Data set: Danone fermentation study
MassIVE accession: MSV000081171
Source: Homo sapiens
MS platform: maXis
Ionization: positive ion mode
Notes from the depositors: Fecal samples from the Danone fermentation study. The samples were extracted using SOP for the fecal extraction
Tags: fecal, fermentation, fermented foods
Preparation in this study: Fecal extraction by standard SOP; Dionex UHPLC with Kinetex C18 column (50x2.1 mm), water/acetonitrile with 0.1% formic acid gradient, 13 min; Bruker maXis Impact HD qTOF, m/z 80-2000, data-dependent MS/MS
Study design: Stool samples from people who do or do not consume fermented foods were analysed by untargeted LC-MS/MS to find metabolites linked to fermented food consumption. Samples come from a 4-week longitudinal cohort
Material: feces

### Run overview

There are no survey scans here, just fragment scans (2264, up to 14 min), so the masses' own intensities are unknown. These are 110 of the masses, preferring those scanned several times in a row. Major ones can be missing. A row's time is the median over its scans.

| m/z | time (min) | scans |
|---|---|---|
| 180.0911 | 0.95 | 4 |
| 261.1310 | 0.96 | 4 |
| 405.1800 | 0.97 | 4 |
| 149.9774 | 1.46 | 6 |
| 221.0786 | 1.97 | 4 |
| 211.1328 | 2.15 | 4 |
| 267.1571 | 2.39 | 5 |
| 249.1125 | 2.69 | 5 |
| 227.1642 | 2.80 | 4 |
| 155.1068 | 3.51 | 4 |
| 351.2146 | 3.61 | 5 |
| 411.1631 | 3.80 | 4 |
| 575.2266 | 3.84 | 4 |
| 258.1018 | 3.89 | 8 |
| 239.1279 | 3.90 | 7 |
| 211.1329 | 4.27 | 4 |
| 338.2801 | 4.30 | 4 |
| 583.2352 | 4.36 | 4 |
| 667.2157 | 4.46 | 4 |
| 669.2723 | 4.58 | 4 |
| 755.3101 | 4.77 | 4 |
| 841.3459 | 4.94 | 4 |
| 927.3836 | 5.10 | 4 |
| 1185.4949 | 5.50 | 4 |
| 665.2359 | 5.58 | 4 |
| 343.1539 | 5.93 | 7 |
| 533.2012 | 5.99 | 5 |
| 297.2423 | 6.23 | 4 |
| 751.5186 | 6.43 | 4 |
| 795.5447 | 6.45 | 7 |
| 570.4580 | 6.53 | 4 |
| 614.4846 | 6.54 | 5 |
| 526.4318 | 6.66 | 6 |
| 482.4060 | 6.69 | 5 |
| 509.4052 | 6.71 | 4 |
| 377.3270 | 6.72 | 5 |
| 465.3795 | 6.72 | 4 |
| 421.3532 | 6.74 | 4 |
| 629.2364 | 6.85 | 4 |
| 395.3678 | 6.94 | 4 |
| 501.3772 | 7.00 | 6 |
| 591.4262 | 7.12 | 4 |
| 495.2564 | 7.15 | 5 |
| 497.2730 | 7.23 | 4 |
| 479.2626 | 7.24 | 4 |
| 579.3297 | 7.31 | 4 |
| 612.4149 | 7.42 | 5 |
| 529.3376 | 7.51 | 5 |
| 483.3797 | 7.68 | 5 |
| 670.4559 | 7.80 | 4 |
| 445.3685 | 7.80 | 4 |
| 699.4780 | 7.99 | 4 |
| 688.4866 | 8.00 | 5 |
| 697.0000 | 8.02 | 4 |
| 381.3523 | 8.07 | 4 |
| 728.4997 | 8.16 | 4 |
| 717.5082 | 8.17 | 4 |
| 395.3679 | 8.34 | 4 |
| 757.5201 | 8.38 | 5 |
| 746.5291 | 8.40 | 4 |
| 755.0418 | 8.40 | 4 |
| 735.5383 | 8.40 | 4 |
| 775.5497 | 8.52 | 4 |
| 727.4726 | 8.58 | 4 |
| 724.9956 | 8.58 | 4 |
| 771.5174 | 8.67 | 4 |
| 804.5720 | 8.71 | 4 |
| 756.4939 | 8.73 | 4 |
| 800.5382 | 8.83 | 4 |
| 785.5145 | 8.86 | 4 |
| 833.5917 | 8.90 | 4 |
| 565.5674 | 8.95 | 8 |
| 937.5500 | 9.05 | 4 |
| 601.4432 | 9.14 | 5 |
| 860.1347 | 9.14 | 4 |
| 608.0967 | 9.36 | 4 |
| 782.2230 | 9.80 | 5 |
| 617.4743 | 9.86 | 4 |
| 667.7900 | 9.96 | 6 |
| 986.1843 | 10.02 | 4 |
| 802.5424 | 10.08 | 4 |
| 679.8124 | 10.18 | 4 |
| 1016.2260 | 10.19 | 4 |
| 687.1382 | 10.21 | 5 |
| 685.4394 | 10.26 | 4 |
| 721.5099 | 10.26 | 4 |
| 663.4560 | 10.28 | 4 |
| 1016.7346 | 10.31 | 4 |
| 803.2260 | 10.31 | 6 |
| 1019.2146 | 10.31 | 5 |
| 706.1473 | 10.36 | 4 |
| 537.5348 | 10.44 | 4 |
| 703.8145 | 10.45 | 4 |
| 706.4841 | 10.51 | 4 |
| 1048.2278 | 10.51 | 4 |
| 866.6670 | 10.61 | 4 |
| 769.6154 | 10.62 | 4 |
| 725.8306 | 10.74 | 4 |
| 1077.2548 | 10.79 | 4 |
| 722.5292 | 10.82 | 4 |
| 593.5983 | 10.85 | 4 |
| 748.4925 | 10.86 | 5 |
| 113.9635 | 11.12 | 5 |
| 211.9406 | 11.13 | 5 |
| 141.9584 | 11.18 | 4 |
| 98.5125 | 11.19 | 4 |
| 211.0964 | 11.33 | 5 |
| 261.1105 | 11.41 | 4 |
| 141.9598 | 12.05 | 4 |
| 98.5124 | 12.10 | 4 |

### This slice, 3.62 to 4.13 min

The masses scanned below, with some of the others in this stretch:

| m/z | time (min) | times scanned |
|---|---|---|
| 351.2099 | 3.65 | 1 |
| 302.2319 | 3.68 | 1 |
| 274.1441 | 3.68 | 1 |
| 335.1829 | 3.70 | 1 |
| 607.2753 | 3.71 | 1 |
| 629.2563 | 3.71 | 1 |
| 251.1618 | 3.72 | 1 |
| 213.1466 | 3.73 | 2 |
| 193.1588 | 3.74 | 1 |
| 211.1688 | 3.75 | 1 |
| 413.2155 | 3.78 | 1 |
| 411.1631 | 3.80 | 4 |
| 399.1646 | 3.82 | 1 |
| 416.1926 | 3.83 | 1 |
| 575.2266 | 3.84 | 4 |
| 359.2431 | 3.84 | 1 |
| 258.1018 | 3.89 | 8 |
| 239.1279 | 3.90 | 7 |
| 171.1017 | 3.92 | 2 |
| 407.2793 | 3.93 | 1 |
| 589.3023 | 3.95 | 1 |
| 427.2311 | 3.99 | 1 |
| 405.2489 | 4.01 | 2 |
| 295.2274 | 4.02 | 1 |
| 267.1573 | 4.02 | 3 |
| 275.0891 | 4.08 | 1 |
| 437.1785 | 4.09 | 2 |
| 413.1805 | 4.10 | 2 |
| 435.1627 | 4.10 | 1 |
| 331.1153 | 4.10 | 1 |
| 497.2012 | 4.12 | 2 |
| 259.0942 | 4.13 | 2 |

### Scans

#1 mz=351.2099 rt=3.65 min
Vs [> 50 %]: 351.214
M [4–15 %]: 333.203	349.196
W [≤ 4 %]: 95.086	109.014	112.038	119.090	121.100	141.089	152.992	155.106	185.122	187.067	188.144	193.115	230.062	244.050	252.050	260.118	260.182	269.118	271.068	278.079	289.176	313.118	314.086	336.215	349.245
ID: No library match. No confident formula. By mass alone: 95.086 C7H11+.

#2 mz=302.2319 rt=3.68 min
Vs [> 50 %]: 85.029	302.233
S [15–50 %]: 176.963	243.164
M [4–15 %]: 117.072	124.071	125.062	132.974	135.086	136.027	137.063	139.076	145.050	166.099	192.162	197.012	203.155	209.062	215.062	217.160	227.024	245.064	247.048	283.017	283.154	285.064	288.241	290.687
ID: Best ion formula, uncertain: C16H32NO4+.

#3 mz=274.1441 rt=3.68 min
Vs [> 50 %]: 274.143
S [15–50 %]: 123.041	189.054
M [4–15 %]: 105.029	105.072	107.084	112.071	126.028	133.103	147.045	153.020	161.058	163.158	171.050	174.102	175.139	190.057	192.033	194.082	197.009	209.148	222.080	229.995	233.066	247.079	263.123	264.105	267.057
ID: Best ion formula, uncertain: C16H20NO3+.

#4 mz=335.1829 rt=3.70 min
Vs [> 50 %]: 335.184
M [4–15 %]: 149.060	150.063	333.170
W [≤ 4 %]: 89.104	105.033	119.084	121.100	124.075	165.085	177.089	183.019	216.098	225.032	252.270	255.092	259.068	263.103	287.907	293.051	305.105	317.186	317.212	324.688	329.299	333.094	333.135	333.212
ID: Best ion formula, uncertain: C17H28NaO5+. This ion alone may not settle the call.

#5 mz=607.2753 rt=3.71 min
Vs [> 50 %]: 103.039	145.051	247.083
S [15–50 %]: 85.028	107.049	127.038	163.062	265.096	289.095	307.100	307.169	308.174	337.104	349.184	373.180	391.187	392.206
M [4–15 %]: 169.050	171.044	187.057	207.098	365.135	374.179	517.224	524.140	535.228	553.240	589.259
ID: Ion formula C31H43O12+; adduct and structure open. A better scan would help confirm this.

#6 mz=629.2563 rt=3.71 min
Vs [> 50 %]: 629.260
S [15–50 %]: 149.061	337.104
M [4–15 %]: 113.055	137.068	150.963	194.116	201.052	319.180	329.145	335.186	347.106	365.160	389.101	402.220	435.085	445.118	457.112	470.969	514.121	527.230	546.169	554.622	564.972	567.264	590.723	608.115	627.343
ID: Best ion formula, uncertain: C31H42NaO12+. This ion alone may not settle the call.

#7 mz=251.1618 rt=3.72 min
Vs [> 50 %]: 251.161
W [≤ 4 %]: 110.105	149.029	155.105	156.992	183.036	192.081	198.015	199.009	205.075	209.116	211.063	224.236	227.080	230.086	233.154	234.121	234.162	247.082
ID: Best ion formula, uncertain: C13H24NaO3+. A better scan would help confirm this.

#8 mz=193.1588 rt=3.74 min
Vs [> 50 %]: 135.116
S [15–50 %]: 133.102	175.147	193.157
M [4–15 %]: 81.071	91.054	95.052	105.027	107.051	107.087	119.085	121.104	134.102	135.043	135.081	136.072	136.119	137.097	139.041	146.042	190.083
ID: C13H21O+; most likely C13H20O as [M+H]+. No structure assigned. A better scan would help confirm this.
Candidates for C13H20O [M+H]+, with the chance of each:
- Ionone, CC(=O)C=CC1C(C)=CCCC1(C)C, p=9%
- 1-(3-methyl-6-prop-1-en-2-ylcyclohex-2-en-1-yl)propan-2-one, C=C(C)C1CCC(C)=CC1CC(C)=O, p=5%
- pseudoionone, CC(=O)C=CC=C(C)CCC=C(C)C, p=3%
- not listed, p=83%
Peaks:
- 91.054 C7H7+
- 119.085 C9H11+ (C4H10O lost)
- 133.102 C10H13+ (C3H8O lost)
- 135.116 C10H15+ (C3H6O lost)
- 137.097 C9H13O+ (C4H8 lost)
- 175.147 C13H19+ (H2O lost)
- 193.157 precursor

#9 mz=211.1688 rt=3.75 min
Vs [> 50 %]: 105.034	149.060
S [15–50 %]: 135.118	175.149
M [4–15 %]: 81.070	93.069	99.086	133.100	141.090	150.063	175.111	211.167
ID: Ion formula C13H23O2+; adduct and structure open. A better scan would help confirm this. Much of the strong signal is not assigned to this ion.

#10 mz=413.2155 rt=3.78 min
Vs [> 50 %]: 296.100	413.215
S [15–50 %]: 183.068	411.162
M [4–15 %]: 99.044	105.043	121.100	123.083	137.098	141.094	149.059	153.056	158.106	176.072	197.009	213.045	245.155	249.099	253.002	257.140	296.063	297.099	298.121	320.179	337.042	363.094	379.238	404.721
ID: Best ion formula, uncertain: C20H30N4NaO4+. This ion alone may not settle the call.
Peaks:
- 99.044 C5H7O2+
- 149.059 C9H9O2+
- 153.056 C11H7N+•
- 183.068 C12H9NO+•
- 257.140 C14H17N4O+
- 296.100 C14H15N3NaO3+
- 413.215 precursor

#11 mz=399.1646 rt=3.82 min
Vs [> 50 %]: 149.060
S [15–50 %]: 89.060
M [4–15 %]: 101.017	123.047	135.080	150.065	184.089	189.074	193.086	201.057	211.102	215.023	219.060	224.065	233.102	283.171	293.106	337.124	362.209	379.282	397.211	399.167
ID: C19H27O9+; most likely C19H26O9 as [M+H]+. No structure assigned. Class: Benzene and substituted derivatives. A better scan would help confirm this.
Candidates for C19H26O9 [M+H]+, with the chance of each:
- O=C(CCC(=O)OCCOCCOC(=O)c1ccccc1)OCCOCCO (in silico), p=12%
- O=C(O)CCC(=O)OCCOCCOCCOCCOC(=O)c1ccccc1 (in silico), p=3%
- not listed, p=85%
Peaks:
- 89.060 C4H9O2+
- 135.080 C9H11O+
- 149.060 C9H9O2+
- 189.074 C8H13O5+
- 193.086 C11H13O3+
- 233.102 C10H17O6+
- 399.167 precursor

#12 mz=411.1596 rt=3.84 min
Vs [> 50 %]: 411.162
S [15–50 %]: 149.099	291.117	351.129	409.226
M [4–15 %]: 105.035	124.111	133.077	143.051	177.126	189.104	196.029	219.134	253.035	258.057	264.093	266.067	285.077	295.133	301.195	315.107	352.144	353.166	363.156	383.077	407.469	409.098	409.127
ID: Best ion formula, uncertain: C18H28NaO9+. A better scan would help confirm this. Much of the strong signal is not assigned to this ion.

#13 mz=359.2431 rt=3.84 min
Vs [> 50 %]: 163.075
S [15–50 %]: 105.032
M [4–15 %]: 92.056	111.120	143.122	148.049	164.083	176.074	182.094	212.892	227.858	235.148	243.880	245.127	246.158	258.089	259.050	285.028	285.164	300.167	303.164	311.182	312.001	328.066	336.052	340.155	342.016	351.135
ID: Best ion formula, uncertain: C19H35O6+. This ion alone may not settle the call.
Peaks:
- 163.075 C10H11O2+

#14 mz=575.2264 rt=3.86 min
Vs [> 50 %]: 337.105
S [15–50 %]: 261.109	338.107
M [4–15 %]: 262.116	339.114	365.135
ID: Best ion formula, uncertain: C31H36NaO9+.
Peaks:
- 261.109 C13H18NaO4+
- 262.116 C13H19NaO4+•
- 365.135 C20H22NaO5+

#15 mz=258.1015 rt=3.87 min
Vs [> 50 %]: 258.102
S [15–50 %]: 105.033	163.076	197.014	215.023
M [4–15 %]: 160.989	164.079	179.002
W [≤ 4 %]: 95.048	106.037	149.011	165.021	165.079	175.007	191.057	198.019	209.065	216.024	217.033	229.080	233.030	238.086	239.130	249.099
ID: Likely calcium adduct ion: CaC10H20NO4+.

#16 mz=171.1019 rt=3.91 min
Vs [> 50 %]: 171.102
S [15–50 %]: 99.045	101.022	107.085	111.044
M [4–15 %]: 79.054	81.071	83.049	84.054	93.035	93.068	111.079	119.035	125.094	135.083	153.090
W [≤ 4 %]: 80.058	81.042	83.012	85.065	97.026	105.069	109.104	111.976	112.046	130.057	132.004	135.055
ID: C9H15O3+; most likely C9H14O3 as [M+H]+. No structure assigned. A better scan would help confirm this.
Candidates for C9H14O3 [M+H]+, with the chance of each:
- 5-[(1R)-1-hydroxybutyl]-3-methylideneoxolan-2-one, C=C1CC(C(O)CCC)OC1=O, p=13%
- Aspilactonol A, CC(O)CCC1=CC(C)OC1=O, p=5%
- not listed, p=82%
Peaks:
- 79.054 C6H7+ (C3H8O3 lost)
- 83.012 C4H3O2+ (C5H12O lost)
- 83.049 C5H7O+ (C4H8O2 lost)
- 85.065 C5H9O+ (C4H6O2 lost)
- 99.045 C5H7O2+ (C4H8O lost)
- 101.022 C4H5O3+ (C5H10 lost)
- 105.069 C8H9+
- 107.085 C8H11+ (CH2O2 + H2O lost)
- 111.044 C6H7O2+ (C3H8O lost)
- 171.102 precursor

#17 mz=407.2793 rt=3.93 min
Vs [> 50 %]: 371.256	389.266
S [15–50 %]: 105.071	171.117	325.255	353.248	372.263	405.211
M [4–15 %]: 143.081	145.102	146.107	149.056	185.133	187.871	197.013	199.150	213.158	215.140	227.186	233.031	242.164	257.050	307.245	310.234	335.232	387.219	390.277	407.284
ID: C24H39O5+; most likely C24H38O5 as [M+H]+. No structure assigned.

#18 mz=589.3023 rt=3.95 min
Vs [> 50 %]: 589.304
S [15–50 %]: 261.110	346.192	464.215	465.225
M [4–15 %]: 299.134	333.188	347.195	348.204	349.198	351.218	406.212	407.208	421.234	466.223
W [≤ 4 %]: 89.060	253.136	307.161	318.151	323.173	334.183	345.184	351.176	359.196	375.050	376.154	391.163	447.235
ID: C33H41N4O6+; most likely C33H40N4O6 as [M+H]+. No structure assigned. Class: Tetrapyrroles and derivatives. A better scan would help confirm this.
Peaks:
- 261.110 C13H15N3O3+•
- 299.134 C12H19N4O5+
- 307.161 C11H23N4O6+
- 345.184 C24H25O2+
- 346.192 C22H24N3O+
- 347.195 C19H27N2O4+
- 348.204 C19H28N2O4+•
- 349.198 C18H27N3O4+•
- 351.176 C26H23O+
- 359.196 C20H27N2O4+
- 376.154 C23H22NO4+
- 391.163 C23H23N2O4+
- 406.212 C24H28N3O3+
- 407.208 C23H27N4O3+
- 421.234 C22H33N2O6+
- 465.225 C28H33O6+
- 466.223 C27H32NO6+
- 589.304 precursor

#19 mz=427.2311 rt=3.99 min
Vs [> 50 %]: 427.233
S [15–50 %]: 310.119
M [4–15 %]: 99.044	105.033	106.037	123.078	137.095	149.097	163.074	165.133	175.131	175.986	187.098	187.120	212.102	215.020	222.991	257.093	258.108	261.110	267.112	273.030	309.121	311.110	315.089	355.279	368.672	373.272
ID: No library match. No confident formula. By mass alone: 149.097 C10H13O+, 99.044 C5H7O2+.

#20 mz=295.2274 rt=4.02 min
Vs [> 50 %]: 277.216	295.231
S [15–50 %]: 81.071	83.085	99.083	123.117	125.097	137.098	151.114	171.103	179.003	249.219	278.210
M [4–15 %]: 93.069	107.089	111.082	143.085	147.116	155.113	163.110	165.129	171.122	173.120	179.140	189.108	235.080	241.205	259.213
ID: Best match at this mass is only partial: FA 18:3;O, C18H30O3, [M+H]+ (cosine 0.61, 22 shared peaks). Tentative formulas, best first: C18H31O3+, score 0.91. If C18H31O3+: fragments: 277.216 C18H29O2+, 147.116 C11H15+, 143.085 C11H11+, 125.097 C8H13O+, 123.117 C9H15+, 93.069 C7H9+, 83.085 C6H11+, 81.071 C6H9+. Mass differences fit H2O to 277.216.

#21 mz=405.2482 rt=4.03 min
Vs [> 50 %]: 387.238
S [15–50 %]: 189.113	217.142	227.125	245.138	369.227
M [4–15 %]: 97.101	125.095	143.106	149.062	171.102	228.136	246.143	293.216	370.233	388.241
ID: Best ion formula, uncertain: C20H37O8+.
Peaks:
- 97.101 C7H13+
- 125.095 C8H13O+
- 143.106 C8H15O2+
- 171.102 C9H15O3+
- 217.142 C11H21O4+
- 245.138 C12H21O5+
- 369.227 C20H33O6+ (2 H2O lost)
- 387.238 C20H35O7+ (H2O lost)

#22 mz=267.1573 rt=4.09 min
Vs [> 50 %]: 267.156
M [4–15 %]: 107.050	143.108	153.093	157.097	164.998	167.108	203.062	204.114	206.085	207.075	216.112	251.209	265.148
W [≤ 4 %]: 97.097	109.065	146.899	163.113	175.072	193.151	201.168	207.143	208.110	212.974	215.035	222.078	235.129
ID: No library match. No confident formula.

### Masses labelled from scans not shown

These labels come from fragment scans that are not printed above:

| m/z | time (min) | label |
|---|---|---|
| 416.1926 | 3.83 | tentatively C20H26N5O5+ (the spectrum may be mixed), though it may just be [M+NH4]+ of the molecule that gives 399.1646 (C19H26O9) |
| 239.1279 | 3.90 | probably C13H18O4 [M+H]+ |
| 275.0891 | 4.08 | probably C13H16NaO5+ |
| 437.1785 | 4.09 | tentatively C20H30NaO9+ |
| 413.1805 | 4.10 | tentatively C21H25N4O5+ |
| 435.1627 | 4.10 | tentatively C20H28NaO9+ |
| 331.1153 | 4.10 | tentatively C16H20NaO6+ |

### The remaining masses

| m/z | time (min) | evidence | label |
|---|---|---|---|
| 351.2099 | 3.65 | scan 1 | not assigned |
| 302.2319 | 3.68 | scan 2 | tentatively C16H32NO4+ |
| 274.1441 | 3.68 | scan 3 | tentatively C16H20NO3+ |
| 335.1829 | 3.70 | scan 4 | tentatively C17H28NaO5+ |
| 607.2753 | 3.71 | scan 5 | probably C31H43O12+ |
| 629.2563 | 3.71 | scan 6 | tentatively C31H42NaO12+ |
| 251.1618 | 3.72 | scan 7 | tentatively C13H24NaO3+ |
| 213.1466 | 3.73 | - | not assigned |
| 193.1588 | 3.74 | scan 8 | probably C13H20O [M+H]+ |
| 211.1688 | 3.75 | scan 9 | probably C13H23O2+ (the spectrum may be mixed) |
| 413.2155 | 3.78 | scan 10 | tentatively C20H30N4NaO4+ |
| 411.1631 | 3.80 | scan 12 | tentatively C18H28NaO9+ (the spectrum may be mixed) |
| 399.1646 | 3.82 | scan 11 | probably C19H26O9 [M+H]+ |
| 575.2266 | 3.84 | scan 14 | tentatively C31H36NaO9+ |
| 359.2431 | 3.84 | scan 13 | tentatively C19H35O6+ |
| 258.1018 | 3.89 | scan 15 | probably a calcium adduct ion |
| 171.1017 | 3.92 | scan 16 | probably C9H14O3 [M+H]+ |
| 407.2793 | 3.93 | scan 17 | probably C24H38O5 [M+H]+ |
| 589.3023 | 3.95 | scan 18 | probably C33H40N4O6 [M+H]+ |
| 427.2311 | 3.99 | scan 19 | not assigned |
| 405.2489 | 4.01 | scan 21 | tentatively C20H37O8+ |
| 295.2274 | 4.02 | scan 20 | not assigned |
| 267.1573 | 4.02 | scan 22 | not assigned |
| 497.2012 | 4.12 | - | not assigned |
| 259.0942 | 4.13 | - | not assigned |